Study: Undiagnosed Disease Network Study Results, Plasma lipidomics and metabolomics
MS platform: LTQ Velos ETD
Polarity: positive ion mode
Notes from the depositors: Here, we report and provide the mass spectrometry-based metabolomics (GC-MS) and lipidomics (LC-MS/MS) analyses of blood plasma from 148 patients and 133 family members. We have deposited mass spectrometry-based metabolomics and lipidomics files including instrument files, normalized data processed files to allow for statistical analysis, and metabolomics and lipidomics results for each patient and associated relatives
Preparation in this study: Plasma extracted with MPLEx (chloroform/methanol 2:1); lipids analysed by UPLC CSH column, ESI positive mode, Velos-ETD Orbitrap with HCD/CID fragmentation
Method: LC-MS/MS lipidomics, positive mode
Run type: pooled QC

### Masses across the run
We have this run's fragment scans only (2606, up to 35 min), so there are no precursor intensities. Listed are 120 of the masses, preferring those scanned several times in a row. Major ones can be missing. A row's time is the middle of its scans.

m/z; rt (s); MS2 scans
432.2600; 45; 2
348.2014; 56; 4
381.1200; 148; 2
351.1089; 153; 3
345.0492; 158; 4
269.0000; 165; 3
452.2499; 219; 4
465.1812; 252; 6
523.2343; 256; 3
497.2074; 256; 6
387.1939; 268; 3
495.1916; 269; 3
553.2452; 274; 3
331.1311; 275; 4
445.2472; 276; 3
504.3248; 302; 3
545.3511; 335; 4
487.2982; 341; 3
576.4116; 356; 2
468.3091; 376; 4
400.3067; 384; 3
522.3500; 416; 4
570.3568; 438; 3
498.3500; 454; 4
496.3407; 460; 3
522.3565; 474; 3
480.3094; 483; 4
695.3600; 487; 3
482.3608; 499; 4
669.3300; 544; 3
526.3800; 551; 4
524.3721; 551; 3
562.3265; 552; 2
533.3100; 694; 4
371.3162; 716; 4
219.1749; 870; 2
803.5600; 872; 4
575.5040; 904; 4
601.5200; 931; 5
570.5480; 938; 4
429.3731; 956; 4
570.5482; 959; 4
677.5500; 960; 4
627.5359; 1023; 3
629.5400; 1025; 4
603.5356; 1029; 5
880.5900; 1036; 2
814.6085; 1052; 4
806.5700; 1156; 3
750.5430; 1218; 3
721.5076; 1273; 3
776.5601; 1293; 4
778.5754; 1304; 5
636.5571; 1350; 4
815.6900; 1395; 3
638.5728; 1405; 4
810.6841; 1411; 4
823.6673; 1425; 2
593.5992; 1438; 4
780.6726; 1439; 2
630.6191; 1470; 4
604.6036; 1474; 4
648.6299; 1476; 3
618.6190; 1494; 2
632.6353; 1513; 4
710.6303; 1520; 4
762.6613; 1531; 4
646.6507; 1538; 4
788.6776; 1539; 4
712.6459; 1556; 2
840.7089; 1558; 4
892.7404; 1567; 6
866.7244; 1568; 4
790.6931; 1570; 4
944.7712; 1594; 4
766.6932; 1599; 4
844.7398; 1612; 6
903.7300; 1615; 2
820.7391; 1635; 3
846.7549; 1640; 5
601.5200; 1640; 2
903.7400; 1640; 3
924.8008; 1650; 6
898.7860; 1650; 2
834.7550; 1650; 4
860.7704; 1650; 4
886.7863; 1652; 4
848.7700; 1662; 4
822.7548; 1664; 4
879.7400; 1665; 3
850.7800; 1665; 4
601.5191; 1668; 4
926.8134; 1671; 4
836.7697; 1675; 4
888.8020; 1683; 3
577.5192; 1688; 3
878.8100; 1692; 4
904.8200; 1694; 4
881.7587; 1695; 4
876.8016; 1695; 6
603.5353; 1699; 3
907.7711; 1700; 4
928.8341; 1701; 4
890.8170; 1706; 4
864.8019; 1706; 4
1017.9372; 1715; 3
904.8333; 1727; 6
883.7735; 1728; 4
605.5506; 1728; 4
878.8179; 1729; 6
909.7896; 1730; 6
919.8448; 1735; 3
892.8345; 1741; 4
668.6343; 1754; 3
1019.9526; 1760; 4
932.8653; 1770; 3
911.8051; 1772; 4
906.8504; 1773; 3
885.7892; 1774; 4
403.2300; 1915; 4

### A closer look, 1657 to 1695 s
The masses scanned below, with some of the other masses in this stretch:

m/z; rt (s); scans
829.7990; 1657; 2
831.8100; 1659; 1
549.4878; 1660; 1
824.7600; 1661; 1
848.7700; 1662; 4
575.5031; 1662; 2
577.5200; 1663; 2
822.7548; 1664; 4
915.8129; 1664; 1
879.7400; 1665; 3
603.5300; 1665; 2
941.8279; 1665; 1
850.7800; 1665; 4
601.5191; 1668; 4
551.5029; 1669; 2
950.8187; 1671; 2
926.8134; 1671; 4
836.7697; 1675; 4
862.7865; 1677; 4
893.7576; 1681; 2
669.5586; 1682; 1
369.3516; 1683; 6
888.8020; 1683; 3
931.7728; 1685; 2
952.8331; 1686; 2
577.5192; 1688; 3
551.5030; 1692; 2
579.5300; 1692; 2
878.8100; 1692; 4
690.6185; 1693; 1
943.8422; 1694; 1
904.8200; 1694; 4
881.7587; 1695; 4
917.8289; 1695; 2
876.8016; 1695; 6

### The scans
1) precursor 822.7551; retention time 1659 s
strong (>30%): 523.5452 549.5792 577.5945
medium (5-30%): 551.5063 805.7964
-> Ion formula C51H100NO6+; adduct and structure open. Confidence 0.98. Likely class: Glycerolipids. This scan alone may not settle the call.
Peak formulas, by exact mass:
523.5452: C35H71O2+
551.5063: C35H67O4+
577.5945: C39H77O2+

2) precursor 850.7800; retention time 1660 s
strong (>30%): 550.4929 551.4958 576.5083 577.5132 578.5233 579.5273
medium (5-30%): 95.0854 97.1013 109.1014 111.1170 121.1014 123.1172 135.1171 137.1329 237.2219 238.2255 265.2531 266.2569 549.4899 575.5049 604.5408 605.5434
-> Best ion formula, uncertain: C53H102NO6+. The selected precursor is its M+2 isotope peak.

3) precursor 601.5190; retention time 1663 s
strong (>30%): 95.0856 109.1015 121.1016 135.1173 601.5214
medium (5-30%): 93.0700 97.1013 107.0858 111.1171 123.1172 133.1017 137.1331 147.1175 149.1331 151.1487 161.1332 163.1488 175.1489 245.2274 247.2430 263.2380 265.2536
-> Best ion formula, uncertain: C39H69O4+. Confidence 0.85.
Peak formulas, by exact mass:
93.0700: C7H9+
95.0856: C7H11+
97.1013: C7H13+
107.0858: C8H11+
109.1015: C8H13+
111.1171: C8H15+
121.1016: C9H13+
123.1172: C9H15+
133.1017: C10H13+
135.1173: C10H15+
137.1331: C10H17+
147.1175: C11H15+
149.1331: C11H17+
151.1487: C11H19+
161.1332: C12H17+
163.1488: C12H19+
175.1489: C13H19+
245.2274: C18H29+
247.2430: C18H31+
263.2380: C18H31O+
265.2536: C18H33O+
601.5214: C39H69O4+ (precursor)

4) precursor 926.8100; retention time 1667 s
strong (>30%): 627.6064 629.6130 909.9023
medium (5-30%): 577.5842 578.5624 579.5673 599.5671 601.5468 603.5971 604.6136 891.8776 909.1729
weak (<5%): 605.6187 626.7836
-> Ion formula C59H106NO6+; adduct and structure open. Confidence 0.95. Likely class: Glycerolipids. The selected precursor is its M+2 isotope peak.

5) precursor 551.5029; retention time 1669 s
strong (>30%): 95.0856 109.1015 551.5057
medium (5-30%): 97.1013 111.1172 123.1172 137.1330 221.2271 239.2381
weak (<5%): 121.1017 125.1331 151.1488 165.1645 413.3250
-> Ion formula C35H67O4+; adduct and structure open. Confidence 1.00. Likely class: Glycerolipids.
Peak formulas, by exact mass:
95.0856: C7H11+
97.1013: C7H13+
109.1015: C8H13+
111.1172: C8H15+
121.1017: C9H13+
123.1172: C9H15+
125.1331: C9H17+
137.1330: C10H17+
151.1488: C11H19+
165.1645: C12H21+
221.2271: C16H29+
239.2381: C16H31O+
551.5057: C35H67O4+ (precursor)

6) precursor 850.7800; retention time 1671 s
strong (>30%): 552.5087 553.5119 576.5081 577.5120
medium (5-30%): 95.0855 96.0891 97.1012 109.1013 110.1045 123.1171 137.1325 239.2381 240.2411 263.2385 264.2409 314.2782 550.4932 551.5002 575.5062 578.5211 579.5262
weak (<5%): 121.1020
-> Ion formula C53H102NO6+; adduct and structure open. The selected precursor is its M+2 isotope peak.

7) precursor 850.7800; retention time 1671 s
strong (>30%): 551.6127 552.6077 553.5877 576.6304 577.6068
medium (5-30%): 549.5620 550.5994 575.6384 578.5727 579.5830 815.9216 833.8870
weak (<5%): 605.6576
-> Best ion formula, uncertain: C53H102NO6+. The selected precursor is its M+2 isotope peak.

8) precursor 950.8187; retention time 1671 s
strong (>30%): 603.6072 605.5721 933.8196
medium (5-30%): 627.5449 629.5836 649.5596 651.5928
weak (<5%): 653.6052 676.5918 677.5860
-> Best ion formula, uncertain: C61H108NO6+. Confidence 0.90. Likely class: Glycerolipids.
Peak formulas, by exact mass:
603.6072: C41H79O2+
649.5596: C44H73O3+
651.5928: C41H79O5+
676.5918: C42H78NO5+
677.5860: C46H77O3+
933.8196: C61H107NO5+•

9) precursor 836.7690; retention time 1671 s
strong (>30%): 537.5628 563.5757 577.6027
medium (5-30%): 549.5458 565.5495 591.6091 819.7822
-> C52H102NO6+; most likely C52H98O6 as [M+NH4]+. No structure assigned. Confidence 0.79. Likely class: Glycerolipids. This scan alone may not settle the call.
Peak formulas, by exact mass:
537.5628: C36H73O2+
563.5757: C38H75O2+
591.6091: C40H79O2+

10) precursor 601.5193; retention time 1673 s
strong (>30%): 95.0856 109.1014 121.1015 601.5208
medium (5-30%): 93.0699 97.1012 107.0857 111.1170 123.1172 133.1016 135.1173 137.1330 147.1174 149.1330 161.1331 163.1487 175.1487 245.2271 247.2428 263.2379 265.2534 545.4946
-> Best ion formula, uncertain: C39H69O4+. Confidence 0.85.
Peak formulas, by exact mass:
93.0699: C7H9+
95.0856: C7H11+
97.1012: C7H13+
107.0857: C8H11+
109.1014: C8H13+
111.1170: C8H15+
121.1015: C9H13+
123.1172: C9H15+
133.1016: C10H13+
135.1173: C10H15+
137.1330: C10H17+
147.1174: C11H15+
149.1330: C11H17+
161.1331: C12H17+
163.1487: C12H19+
175.1487: C13H19+
245.2271: C18H29+
247.2428: C18H31+
263.2379: C18H31O+
265.2534: C18H33O+
545.4946: C36H65O3+ (C3H4O lost)
601.5208: C39H69O4+ (precursor)

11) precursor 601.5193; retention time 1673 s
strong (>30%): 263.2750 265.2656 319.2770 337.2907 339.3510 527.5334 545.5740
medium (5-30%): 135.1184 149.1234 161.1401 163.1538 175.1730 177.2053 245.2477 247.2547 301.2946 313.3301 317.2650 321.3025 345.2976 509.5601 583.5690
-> Best ion formula, uncertain: C39H69O4+.

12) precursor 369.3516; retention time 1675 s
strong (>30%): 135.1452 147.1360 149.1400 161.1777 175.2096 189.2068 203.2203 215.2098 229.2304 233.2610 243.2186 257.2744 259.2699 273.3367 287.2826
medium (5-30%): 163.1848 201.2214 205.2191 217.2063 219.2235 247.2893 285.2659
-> Ion formula C27H45+; adduct and structure open. This scan alone may not settle the call. Much of the strong signal is not assigned to this ion.

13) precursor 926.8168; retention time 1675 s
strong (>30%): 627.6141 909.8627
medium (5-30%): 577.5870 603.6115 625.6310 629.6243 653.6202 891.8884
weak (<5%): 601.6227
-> Ion formula C59H108NO6+; adduct and structure open. This scan alone may not settle the call. Much of the strong signal is not assigned to this ion.

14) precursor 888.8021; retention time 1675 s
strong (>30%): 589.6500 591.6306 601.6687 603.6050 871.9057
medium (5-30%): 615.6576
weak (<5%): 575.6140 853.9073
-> Best ion formula, uncertain: C56H106NO6+. This scan alone may not settle the call.

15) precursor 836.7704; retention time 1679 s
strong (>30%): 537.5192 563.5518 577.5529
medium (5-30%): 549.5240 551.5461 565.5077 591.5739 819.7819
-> Best ion formula, uncertain: C52H102NO6+.

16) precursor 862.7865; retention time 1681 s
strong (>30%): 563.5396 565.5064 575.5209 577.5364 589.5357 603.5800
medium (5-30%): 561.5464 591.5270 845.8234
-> Best ion formula, uncertain: C54H104NO6+.

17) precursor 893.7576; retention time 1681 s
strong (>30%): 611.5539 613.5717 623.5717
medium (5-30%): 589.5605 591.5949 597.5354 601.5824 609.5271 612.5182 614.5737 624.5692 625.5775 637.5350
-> Ion formula C56H102NaO6+; adduct and structure open. This scan alone may not settle the call.

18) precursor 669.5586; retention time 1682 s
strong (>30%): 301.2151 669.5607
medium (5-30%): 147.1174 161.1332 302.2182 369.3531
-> Tentatively the lipid CE 18:3 (C45H74O2, [M+Na]+). Confidence 0.55.
Peak formulas, by exact mass:
147.1174: C11H15+
161.1332: C12H17+
301.2151: C18H30NaO2+
369.3531: C27H45+
669.5607: C45H74NaO2+ (precursor)

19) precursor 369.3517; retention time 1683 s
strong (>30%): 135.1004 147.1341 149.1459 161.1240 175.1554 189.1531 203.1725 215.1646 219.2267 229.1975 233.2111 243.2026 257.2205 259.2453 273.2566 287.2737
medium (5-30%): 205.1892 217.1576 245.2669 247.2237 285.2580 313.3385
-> Best ion formula, uncertain: C27H45+. This scan alone may not settle the call. Much of the strong signal is not assigned to this ion.

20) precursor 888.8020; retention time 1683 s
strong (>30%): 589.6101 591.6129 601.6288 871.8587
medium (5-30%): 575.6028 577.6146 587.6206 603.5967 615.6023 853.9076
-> Best ion formula, uncertain: C56H106NO6+.

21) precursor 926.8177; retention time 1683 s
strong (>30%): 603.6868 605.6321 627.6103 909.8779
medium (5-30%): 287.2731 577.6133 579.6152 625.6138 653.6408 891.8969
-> Best ion formula, uncertain: C59H108NO6+.

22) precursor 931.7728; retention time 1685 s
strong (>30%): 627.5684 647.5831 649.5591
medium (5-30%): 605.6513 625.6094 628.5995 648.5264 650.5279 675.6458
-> C59H104NaO6+; most likely C59H104O6 as [M+Na]+. No structure assigned. Confidence 0.90. Likely class: Glycerolipids. This scan alone may not settle the call.
Peak formulas, by exact mass:
627.5684: C40H76NaO3+
649.5591: C44H73O3+

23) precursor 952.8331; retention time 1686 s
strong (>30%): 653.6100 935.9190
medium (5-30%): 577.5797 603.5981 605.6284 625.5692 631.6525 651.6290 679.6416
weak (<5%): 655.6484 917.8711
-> Best ion formula, uncertain: C61H110NO6+.

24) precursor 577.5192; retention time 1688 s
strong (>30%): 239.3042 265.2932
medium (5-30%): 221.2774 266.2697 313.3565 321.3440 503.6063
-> Ion formula C37H69O4+; adduct and structure open. This scan alone may not settle the call.

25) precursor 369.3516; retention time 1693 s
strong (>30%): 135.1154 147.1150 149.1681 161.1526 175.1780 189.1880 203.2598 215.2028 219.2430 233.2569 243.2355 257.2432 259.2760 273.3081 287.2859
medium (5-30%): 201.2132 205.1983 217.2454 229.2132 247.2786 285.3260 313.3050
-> Ion formula C27H45+; adduct and structure open. This scan alone may not settle the call. Much of the strong signal is not assigned to this ion.

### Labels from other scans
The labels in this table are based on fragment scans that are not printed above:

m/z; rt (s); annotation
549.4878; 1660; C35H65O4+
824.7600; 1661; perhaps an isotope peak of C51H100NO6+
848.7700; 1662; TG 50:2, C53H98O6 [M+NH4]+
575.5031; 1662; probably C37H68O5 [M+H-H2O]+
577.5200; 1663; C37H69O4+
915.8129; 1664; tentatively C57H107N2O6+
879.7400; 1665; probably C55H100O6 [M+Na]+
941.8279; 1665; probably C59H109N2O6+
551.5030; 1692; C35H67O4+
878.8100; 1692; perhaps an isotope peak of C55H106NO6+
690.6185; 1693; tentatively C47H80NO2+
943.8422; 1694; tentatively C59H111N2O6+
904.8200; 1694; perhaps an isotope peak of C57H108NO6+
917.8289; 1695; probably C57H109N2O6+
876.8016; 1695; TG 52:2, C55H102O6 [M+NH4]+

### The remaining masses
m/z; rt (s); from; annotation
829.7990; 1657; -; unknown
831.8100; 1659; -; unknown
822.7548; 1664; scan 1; probably C51H100NO6+
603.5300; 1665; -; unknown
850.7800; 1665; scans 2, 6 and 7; perhaps an isotope peak of C53H102NO6+
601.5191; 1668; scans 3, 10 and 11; tentatively C39H69O4+
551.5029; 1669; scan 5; C35H67O4+
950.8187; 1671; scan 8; tentatively C61H108NO6+
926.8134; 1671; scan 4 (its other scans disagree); perhaps an isotope peak of C59H106NO6+
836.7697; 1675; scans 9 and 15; probably C52H98O6 [M+NH4]+
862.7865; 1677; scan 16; tentatively C54H104NO6+
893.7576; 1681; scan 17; probably C56H102NaO6+
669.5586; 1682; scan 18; tentatively CE 18:3, C45H74O2 [M+Na]+
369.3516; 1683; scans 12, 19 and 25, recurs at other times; probably C27H45+ (the spectrum may be mixed) (perhaps background, or a peak's tail)
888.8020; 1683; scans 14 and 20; tentatively C56H106NO6+
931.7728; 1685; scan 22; probably C59H104O6 [M+Na]+
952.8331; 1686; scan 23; tentatively C61H110NO6+
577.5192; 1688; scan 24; probably C37H69O4+
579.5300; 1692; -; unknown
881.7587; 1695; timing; probably [M+Na]+ of the molecule that gives 876.8016 (TG 52:2)

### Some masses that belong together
- At 1695 s, 2 masses probably come from one molecule, TG 52:2 (C55H102O6): 876.8016 [M+NH4]+ and 881.7587 [M+Na]+.